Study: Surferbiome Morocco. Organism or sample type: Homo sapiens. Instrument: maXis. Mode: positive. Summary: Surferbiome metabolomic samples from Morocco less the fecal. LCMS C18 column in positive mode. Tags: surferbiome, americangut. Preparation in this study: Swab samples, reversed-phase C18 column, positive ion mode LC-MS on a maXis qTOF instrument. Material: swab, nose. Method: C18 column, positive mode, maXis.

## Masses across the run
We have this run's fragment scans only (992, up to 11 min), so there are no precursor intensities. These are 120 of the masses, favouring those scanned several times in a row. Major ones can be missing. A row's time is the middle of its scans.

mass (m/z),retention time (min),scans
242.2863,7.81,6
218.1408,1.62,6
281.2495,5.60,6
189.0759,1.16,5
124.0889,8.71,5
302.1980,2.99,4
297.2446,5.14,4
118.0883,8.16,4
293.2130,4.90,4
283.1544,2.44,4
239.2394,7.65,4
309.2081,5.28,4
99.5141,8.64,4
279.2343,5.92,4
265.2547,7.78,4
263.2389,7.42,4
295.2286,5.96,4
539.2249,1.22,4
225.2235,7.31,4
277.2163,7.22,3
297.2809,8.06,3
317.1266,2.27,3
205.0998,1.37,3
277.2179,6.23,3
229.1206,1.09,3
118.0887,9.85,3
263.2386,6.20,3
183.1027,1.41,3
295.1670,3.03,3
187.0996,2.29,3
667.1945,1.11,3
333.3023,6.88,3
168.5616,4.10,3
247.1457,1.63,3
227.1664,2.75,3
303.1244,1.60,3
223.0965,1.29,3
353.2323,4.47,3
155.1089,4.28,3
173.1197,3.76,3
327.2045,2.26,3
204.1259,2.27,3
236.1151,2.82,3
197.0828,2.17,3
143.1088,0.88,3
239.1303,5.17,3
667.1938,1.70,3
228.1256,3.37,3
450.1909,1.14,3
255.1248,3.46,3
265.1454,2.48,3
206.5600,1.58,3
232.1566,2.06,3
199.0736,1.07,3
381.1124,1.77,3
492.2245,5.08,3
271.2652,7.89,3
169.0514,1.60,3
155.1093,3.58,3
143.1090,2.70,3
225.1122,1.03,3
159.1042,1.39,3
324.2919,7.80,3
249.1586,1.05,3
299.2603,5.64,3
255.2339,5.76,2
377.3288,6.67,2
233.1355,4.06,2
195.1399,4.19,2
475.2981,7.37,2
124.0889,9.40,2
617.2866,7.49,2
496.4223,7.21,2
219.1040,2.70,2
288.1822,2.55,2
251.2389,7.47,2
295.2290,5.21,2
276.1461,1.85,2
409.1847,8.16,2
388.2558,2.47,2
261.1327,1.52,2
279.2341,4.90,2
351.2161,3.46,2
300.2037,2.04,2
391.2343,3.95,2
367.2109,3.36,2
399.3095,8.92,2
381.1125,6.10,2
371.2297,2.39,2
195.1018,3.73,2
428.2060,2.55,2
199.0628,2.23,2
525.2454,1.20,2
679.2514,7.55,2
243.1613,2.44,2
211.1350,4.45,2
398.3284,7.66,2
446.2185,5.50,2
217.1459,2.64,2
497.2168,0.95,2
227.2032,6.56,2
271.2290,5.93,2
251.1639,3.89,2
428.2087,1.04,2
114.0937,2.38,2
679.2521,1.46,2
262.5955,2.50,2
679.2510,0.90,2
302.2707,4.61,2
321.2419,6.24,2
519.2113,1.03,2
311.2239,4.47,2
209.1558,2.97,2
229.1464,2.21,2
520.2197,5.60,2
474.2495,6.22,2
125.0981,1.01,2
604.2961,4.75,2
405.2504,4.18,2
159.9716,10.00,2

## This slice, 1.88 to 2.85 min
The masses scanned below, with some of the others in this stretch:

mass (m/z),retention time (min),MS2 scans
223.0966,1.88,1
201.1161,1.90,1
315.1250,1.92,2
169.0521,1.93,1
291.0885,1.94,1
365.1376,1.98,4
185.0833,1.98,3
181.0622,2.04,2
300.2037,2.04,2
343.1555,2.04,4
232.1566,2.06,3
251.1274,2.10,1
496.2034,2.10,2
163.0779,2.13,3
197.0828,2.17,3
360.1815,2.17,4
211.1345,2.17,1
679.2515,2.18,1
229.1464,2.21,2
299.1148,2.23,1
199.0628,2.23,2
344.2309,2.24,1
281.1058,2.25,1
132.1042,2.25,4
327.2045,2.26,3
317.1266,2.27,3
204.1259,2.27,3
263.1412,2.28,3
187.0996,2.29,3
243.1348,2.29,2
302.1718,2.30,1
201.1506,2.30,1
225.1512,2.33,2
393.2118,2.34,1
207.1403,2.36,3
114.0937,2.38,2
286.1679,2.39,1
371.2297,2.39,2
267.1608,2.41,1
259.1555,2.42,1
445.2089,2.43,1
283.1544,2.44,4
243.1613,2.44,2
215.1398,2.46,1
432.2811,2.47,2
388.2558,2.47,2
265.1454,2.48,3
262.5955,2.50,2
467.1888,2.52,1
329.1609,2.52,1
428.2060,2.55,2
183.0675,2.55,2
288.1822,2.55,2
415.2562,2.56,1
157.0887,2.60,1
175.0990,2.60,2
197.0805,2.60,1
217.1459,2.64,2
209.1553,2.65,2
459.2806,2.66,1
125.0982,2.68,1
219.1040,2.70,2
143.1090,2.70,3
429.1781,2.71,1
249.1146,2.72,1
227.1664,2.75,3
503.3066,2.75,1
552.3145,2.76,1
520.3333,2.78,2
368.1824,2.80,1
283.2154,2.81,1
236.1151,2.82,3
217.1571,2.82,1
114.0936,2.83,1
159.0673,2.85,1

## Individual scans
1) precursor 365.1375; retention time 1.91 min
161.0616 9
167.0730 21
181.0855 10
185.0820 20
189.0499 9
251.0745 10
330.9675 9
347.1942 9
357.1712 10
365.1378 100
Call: The ion is C20H22NaO5+. This ion alone may not settle the call.

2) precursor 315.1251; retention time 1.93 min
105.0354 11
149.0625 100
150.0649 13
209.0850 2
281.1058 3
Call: Likely Diethylene glycol dibenzoate, O=C(OCCOCCOC(=O)c1ccccc1)c1ccccc1 or a close isomer (C18H18O5, [M+H]+).
Chance of each structure for C18H18O5 [M+H]+:
Diethylene glycol dibenzoate, O=C(OCCOCCOC(=O)c1ccccc1)c1ccccc1, p=42%
other, p=58%
Peak formulas, by exact mass:
105.0354 C7H5O+
149.0625 C9H9O2+

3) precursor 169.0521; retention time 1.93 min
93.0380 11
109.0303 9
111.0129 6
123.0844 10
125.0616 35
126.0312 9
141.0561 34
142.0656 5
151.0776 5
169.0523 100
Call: The ion is C8H9O4+. A better scan would help confirm this.
Peak formulas, by exact mass:
109.0303 C6H5O2+ (C2H4O2 lost)
125.0616 C7H9O2+ (CO2 lost)
141.0561 C7H9O3+ (CO lost)
169.0523 precursor

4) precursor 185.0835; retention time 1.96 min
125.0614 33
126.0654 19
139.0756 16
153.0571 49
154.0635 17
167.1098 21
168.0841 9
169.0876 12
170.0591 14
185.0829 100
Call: Tentatively 3,4,5-Trimethoxyphenol, COc1cc(O)cc(OC)c1OC or a related isomer (C9H12O4, [M+H]+).

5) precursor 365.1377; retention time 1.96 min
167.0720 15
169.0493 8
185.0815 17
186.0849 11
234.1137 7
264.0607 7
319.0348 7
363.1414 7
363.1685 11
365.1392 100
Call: The ion is C20H22NaO5+. This ion alone may not settle the call.

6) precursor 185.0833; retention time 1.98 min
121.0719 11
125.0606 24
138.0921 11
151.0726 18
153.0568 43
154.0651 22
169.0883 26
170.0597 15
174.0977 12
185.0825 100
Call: Best ion formula, uncertain: C9H13O4+.

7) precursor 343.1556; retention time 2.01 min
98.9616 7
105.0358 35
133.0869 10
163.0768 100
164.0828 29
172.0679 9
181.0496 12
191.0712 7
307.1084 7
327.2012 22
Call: Likely Di(propylene glycol) dibenzoate, CC(COCC(C)OC(=O)c1ccccc1)OC(=O)c1ccccc1 or a close isomer (C20H22O5, [M+H]+).
Chance of each structure for C20H22O5 [M+H]+:
Di(propylene glycol) dibenzoate, CC(COCC(C)OC(=O)c1ccccc1)OC(=O)c1ccccc1, p=43%
2-(2-benzoyloxypropoxy)propyl benzoate, CC(COC(=O)c1ccccc1)OCC(C)OC(=O)c1ccccc1, p=6%
3-(3-benzoyloxypropoxy)propyl benzoate, O=C(OCCCOCCCOC(=O)c1ccccc1)c1ccccc1, p=5%
other, p=46%
Peak formulas, by exact mass:
105.0358 C7H5O+
163.0768 C10H11O2+
181.0496 C9H9O4+
191.0712 C11H11O3+

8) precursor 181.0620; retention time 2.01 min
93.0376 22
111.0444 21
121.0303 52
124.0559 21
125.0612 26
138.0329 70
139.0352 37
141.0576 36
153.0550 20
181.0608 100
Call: Best ion formula, uncertain: C8H9N2O3+.

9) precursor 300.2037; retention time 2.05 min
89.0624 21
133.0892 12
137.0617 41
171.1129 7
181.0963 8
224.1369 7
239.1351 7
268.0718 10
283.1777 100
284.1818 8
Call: [M+NH4]+ of C12H26O7, probably Hexaethylene glycol, OCCOCCOCCOCCOCCOCCO. Likely class: Organooxygen compounds. A better scan would help confirm this.
Chance of each structure for C12H26O7 [M+NH4]+:
Hexaethylene glycol, OCCOCCOCCOCCOCCOCCO, p=89%
other, p=11%
Peak formulas, by exact mass:
137.0617 C8H9O2+
283.1777 C12H27O7+ (NH3 lost)

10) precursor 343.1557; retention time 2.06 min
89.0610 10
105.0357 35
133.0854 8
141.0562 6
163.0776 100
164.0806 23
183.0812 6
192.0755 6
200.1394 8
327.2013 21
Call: Tentatively Di(propylene glycol) dibenzoate, CC(COCC(C)OC(=O)c1ccccc1)OC(=O)c1ccccc1 (C20H22O5, [M+H]+). Likely class: Benzene and substituted derivatives.
Chance of each structure for C20H22O5 [M+H]+:
Di(propylene glycol) dibenzoate, CC(COCC(C)OC(=O)c1ccccc1)OC(=O)c1ccccc1, p=54%
2-(2-benzoyloxypropoxy)propyl benzoate, CC(COC(=O)c1ccccc1)OCC(C)OC(=O)c1ccccc1, p=7%
3-(3-benzoyloxypropoxy)propyl benzoate, O=C(OCCCOCCCOC(=O)c1ccccc1)c1ccccc1, p=6%
other, p=33%
Peak formulas, by exact mass:
105.0357 C7H5O+
141.0562 C7H9O3+
163.0776 C10H11O2+
183.0812 C13H11O+

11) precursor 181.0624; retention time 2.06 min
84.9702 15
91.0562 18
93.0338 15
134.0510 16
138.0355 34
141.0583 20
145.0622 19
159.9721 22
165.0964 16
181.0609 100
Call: Unknown.

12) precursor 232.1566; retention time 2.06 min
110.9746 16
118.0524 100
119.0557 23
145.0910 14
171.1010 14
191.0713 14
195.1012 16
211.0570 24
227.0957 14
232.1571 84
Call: Best ion formula, uncertain: C11H22NO4+. A better scan would help confirm this. Some main peaks are unassigned, so the spectrum may be mixed.

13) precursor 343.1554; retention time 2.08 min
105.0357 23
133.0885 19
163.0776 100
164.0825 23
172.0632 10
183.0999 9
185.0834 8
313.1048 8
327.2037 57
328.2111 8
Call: Tentatively Di(propylene glycol) dibenzoate, CC(COCC(C)OC(=O)c1ccccc1)OC(=O)c1ccccc1 or a related isomer (C20H22O5, [M+H]+).
Chance of each structure for C20H22O5 [M+H]+:
Di(propylene glycol) dibenzoate, CC(COCC(C)OC(=O)c1ccccc1)OC(=O)c1ccccc1, p=43%
2-(2-benzoyloxypropoxy)propyl benzoate, CC(COC(=O)c1ccccc1)OCC(C)OC(=O)c1ccccc1, p=5%
other, p=52%
Peak formulas, by exact mass:
105.0357 C7H5O+
163.0776 C10H11O2+
185.0834 C9H13O4+

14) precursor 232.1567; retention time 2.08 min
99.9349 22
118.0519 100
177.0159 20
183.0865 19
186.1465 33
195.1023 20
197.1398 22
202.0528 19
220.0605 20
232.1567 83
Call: Best ion formula, uncertain: C11H22NO4+. A better scan would help confirm this. Some main peaks are unassigned, so the spectrum may be mixed.

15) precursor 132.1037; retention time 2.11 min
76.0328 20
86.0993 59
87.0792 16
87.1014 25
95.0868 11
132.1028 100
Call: Best ion formula, uncertain: C6H14NO2+.

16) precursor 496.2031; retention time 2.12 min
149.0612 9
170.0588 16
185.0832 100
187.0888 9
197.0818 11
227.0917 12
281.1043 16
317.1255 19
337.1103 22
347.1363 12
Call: Ion C20H34NO13+, likely [M+NH4]+ of C20H30O13; structure open.
Chance of each structure for C20H30O13 [M+NH4]+:
COc1cc(OC2OC(COC3OCC(O)C(O)C3O)C(O)C(O)C2O)cc(OC)c1OC, p=13%
COc1cc(OC2OC(COC3OC(CO)C(O)C3O)C(O)C(O)C2O)cc(OC)c1OC, p=6%
Kelampayoside A, COc1cc(OC2OC(COC3OCC(O)(CO)C3O)C(O)C(O)C2O)cc(OC)c1OC, p=5%
other, p=76%
Peak formulas, by exact mass:
149.0612 C9H9O2+
185.0832 C9H13O4+
197.0818 C10H13O4+
227.0917 C11H15O5+
317.1255 C14H21O8+
347.1363 C15H23O9+

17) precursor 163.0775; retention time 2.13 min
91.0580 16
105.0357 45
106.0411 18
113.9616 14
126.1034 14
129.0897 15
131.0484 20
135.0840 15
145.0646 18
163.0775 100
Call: Best ion formula, uncertain: C10H11O2+. Possibly formed in the source.

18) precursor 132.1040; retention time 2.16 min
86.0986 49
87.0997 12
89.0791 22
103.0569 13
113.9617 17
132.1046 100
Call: The ion is C6H14NO2+. A better scan would help confirm this.

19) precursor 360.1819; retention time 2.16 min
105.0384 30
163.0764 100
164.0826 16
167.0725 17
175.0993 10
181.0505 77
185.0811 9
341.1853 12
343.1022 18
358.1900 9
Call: Best ion formula, uncertain: C20H26NO5+.
Peak formulas, by exact mass:
163.0764 C10H11O2+
167.0725 C9H11O3+
175.0993 C8H15O4+
181.0505 C9H9O4+
185.0811 C9H13O4+

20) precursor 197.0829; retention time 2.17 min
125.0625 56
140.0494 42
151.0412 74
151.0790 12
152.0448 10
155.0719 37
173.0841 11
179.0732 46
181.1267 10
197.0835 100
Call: Ion C10H13O4+, likely [M+H]+ of C10H12O4; structure open.
Peak formulas, by exact mass:
151.0412 C8H7O3+ (C2H6O lost)
155.0719 C8H11O3+ (C2H2O lost)
179.0732 C10H11O3+ (H2O lost)
197.0835 precursor

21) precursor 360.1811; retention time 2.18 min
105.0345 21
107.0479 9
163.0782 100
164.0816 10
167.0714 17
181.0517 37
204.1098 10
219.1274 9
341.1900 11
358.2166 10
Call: Best ion formula, uncertain: C20H26NO5+. A better scan would help confirm this.
Peak formulas, by exact mass:
105.0345 C7H5O+
163.0782 C10H11O2+
167.0714 C9H11O3+
181.0517 C9H9O4+

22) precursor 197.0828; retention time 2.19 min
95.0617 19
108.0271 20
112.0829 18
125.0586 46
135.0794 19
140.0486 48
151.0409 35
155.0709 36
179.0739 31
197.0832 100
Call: The ion is C10H13O4+.

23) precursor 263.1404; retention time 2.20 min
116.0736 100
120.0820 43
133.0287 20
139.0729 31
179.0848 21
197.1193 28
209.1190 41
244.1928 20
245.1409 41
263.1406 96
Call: Fragments with one fitting formula: 120.0820 C8H10N+. Possible markers: 120.0820 (phenylalanine immonium).

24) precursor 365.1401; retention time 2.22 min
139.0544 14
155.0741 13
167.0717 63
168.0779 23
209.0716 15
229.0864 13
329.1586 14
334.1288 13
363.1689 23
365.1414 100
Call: Best ion formula, uncertain: C20H22NaO5+. This ion alone may not settle the call.

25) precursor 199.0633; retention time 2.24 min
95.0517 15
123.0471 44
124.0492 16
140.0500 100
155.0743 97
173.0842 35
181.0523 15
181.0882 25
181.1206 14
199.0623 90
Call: The ion is C9H11O5+. A better scan would help confirm this. Some main peaks are unassigned, so the spectrum may be mixed.

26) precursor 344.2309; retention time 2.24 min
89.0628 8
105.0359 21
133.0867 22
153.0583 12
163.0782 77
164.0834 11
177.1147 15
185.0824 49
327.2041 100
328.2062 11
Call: [M+NH4]+ of C14H30O8, probably heptaethylene glycol, OCCOCCOCCOCCOCCOCCOCCO. Likely class: Organooxygen compounds.
Chance of each structure for C14H30O8 [M+NH4]+:
heptaethylene glycol, OCCOCCOCCOCCOCCOCCOCCO, p=88%
other, p=12%
Peak formulas, by exact mass:
105.0359 C7H5O+
133.0867 C6H13O3+ (piece *CCOCCOCCO)
163.0782 C10H11O2+
177.1147 C8H17O4+ (piece *CCOCCOCCOCCO)
185.0824 C9H13O4+
327.2041 C14H31O8+ (NH3 lost)

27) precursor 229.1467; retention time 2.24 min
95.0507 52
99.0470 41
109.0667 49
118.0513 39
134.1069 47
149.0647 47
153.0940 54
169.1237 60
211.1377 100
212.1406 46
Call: The ion is C12H21O4+. A better scan would help confirm this. Some main peaks are unassigned, so the spectrum may be mixed.

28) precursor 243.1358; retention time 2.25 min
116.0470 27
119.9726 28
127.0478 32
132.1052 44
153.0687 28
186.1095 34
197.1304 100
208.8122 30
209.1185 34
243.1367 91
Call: Best ion formula, uncertain: C11H19N2O4+.

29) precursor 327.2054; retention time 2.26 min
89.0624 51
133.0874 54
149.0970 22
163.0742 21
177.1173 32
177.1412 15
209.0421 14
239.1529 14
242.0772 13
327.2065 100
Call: Comes out with scan 26, and the two masses fit one molecule, C14H30O8, as [M+NH4]+ there and [M+H]+ here. So this ion is probably C14H31O8+.

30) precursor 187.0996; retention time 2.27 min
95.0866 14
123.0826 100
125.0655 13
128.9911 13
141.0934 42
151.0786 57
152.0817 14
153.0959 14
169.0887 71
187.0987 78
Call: Ion C9H15O4+, likely [M+H]+ of C9H14O4; structure open. A better scan would help confirm this.
Peak formulas, by exact mass:
95.0866 C7H11+ (C2H4O4 lost)
123.0826 C8H11O+ (CH2O2 + H2O lost)
141.0934 C8H13O2+ (CH2O2 lost)
169.0887 C9H13O3+ (H2O lost)
187.0987 precursor

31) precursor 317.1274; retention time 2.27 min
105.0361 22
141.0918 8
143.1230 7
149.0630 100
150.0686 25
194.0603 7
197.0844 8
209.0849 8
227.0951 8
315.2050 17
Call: The ion is C14H21O8+. A better scan would help confirm this. Some main peaks are unassigned, so the spectrum may be mixed.

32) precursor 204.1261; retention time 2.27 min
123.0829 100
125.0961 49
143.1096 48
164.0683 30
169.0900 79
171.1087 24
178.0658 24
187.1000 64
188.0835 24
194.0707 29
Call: Comes out with scan 30, and the two masses fit one molecule, C9H14O4, as [M+H]+ there and [M+NH4]+ here. That would make the ion C9H18NO4+.

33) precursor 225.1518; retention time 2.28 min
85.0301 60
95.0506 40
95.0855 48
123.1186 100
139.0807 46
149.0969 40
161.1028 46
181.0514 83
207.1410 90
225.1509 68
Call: Best ion formula, uncertain: C13H21O3+.

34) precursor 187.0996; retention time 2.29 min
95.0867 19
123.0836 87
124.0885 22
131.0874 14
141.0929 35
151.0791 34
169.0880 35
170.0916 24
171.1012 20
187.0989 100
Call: Neutral losses: H2O to 169.0880, 2 H2O to 151.0791, CH2O2 to 141.0929, CH2O2 + H2O to 123.0836. Fragments with one fitting formula: 95.0867 C7H11+.

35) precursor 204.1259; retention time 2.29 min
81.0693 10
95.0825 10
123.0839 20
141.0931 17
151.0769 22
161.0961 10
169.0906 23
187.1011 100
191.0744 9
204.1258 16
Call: Elutes with scan 30, and together they fit one molecule, C9H14O4, as [M+H]+ there and [M+NH4]+ here. So this ion is probably C9H18NO4+.

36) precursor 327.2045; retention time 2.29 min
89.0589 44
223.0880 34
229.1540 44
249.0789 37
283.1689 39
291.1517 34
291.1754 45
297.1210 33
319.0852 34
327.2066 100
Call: Comes out with scan 26, and the two masses fit one molecule, C14H30O8, as [M+NH4]+ there and [M+H]+ here. So this ion is probably C14H31O8+.

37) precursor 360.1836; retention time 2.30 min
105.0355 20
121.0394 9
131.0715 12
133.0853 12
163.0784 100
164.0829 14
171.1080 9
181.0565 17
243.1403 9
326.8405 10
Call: Best ion formula, uncertain: C20H26NO5+.
Peak formulas, by exact mass:
105.0355 C7H5O+
131.0715 C6H11O3+
163.0784 C10H11O2+
243.1403 C16H19O2+

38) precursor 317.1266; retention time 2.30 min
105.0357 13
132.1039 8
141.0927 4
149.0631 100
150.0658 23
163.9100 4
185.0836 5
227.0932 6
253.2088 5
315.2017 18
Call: Best ion formula, uncertain: C14H21O8+. A better scan would help confirm this. Some main peaks are unassigned, so the spectrum may be mixed.

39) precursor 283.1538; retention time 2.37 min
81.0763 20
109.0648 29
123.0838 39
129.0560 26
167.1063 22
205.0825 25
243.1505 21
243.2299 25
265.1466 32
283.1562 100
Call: Best ion formula, uncertain: C15H23O5+. A better scan would help confirm this. Some main peaks are unassigned, so the spectrum may be mixed.

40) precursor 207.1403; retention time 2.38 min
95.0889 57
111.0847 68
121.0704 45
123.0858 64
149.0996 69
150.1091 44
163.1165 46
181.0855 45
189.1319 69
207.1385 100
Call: Best ion formula, uncertain: C13H19O2+. A better scan would help confirm this. Some main peaks are unassigned, so the spectrum may be mixed.

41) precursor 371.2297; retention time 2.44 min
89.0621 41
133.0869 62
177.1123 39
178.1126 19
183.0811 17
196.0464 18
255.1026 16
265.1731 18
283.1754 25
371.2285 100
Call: Best ion formula, uncertain: C16H35O9+.

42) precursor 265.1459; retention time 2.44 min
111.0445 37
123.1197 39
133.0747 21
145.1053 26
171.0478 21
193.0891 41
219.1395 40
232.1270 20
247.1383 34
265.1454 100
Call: The ion is C15H21O4+.

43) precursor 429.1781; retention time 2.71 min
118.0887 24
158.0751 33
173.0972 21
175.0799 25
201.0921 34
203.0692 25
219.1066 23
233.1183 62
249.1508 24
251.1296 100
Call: Fragments with one fitting formula: 118.0887 C5H12NO2+.

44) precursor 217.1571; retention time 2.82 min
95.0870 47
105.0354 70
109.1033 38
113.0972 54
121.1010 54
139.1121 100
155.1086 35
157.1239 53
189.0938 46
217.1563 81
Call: Fragments with one fitting formula: 109.1033 C8H13+, 95.0870 C7H11+. Tentative formulas, best first: C10H21N2O3+, score 0.13.

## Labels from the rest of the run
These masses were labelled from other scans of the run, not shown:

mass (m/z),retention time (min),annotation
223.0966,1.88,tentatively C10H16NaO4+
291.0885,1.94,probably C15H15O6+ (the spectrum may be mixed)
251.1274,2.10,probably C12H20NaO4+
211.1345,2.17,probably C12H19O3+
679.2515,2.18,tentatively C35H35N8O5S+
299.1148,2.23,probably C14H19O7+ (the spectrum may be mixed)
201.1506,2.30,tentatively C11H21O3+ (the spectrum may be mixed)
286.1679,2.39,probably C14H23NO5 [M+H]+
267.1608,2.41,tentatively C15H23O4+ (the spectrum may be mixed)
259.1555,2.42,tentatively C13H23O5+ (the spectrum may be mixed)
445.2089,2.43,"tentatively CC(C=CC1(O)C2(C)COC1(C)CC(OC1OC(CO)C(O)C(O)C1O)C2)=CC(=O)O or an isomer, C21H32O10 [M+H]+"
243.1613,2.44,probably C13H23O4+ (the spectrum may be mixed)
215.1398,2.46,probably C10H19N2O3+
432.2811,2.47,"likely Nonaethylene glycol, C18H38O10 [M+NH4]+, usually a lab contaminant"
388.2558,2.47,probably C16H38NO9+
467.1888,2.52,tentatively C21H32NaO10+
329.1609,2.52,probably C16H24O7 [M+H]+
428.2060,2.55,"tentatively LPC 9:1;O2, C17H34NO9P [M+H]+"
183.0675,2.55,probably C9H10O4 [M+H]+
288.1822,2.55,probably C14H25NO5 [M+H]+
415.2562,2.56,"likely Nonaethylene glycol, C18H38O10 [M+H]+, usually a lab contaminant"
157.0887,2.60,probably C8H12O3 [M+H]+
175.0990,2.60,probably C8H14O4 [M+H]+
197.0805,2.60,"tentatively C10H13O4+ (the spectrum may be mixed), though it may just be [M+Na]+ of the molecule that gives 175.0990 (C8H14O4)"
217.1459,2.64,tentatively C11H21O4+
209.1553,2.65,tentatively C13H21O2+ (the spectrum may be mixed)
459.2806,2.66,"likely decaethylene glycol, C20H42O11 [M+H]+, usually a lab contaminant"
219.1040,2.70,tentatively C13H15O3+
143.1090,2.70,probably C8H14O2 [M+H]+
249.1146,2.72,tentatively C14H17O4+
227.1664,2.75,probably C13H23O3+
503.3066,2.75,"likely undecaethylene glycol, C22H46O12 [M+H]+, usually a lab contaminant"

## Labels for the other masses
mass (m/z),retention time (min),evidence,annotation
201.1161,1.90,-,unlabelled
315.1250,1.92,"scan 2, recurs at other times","likely Diethylene glycol dibenzoate or an isomer, C18H18O5 [M+H]+, usually a lab contaminant (perhaps background, or a peak's tail)"
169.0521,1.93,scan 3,probably C8H9O4+
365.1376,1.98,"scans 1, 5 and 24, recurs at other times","probably C20H22NaO5+ (perhaps background, or a peak's tail)"
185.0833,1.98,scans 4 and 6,"tentatively 3,4,5-Trimethoxyphenol or an isomer, C9H12O4 [M+H]+"
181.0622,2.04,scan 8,tentatively C8H9N2O3+
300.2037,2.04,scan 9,"likely Hexaethylene glycol, C12H26O7 [M+NH4]+, usually a lab contaminant"
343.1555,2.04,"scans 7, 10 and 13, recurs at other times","likely Di(propylene glycol) dibenzoate or an isomer, C20H22O5 [M+H]+, usually a lab contaminant (perhaps background, or a peak's tail)"
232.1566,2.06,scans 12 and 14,tentatively C11H22NO4+ (the spectrum may be mixed)
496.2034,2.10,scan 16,probably C20H30O13 [M+NH4]+
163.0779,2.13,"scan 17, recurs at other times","tentatively C10H11O2+ (perhaps background, or a peak's tail)"
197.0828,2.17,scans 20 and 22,probably C10H12O4 [M+H]+
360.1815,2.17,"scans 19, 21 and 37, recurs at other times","tentatively C20H26NO5+ (perhaps background, or a peak's tail)"
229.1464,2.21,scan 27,probably C12H21O4+ (the spectrum may be mixed)
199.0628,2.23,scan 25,probably C9H11O5+ (the spectrum may be mixed)
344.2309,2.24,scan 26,"likely heptaethylene glycol, C14H30O8 [M+NH4]+, usually a lab contaminant"
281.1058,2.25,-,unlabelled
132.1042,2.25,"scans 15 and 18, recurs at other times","tentatively C6H14NO2+ (perhaps background, or a peak's tail)"
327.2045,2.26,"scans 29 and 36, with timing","probably [M+H]+ of the molecule that gives 344.2309 (likely heptaethylene glycol), usually a lab contaminant"
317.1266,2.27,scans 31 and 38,probably C14H21O8+ (the spectrum may be mixed)
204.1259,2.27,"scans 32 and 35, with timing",probably [M+NH4]+ of the molecule that gives 187.0996 (C9H14O4)
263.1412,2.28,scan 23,unlabelled
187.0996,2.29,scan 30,probably C9H14O4 [M+H]+
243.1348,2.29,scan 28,tentatively C11H19N2O4+
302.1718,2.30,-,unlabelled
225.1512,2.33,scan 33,tentatively C13H21O3+
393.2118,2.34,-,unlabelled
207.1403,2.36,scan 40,tentatively C13H19O2+ (the spectrum may be mixed)
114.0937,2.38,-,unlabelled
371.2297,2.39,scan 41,"tentatively C16H35O9+, in a PEG-type series, so probably a contaminant"
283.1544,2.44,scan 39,tentatively C15H23O5+ (the spectrum may be mixed)
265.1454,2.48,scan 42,probably C15H21O4+
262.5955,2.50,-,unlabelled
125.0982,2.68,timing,probably [M+H-H2O]+ of the molecule that gives 143.1090 (C8H14O2)
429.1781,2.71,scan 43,unlabelled
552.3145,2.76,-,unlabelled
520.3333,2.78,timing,"probably [M+NH4]+ of the molecule that gives 503.3066 (likely undecaethylene glycol), usually a lab contaminant"
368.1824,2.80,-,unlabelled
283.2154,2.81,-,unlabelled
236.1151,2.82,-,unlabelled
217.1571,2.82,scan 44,unlabelled
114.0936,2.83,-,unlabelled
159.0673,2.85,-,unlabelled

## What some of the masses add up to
- At 2.24 min, 2 masses probably come from one molecule, likely heptaethylene glycol (C14H30O8), usually a lab contaminant: 344.2309 [M+NH4]+ and 327.2045 [M+H]+.
- At 2.29 min, 2 masses probably come from one molecule, C9H14O4: 187.0996 [M+H]+ and 204.1259 [M+NH4]+.
- At 2.70 min, 2 masses probably come from one molecule, C8H14O2: 143.1090 [M+H]+ and 125.0982 [M+H-H2O]+.
- At 2.75 min, 2 masses probably come from one molecule, likely undecaethylene glycol (C22H46O12), usually a lab contaminant: 503.3066 [M+H]+ and 520.3333 [M+NH4]+.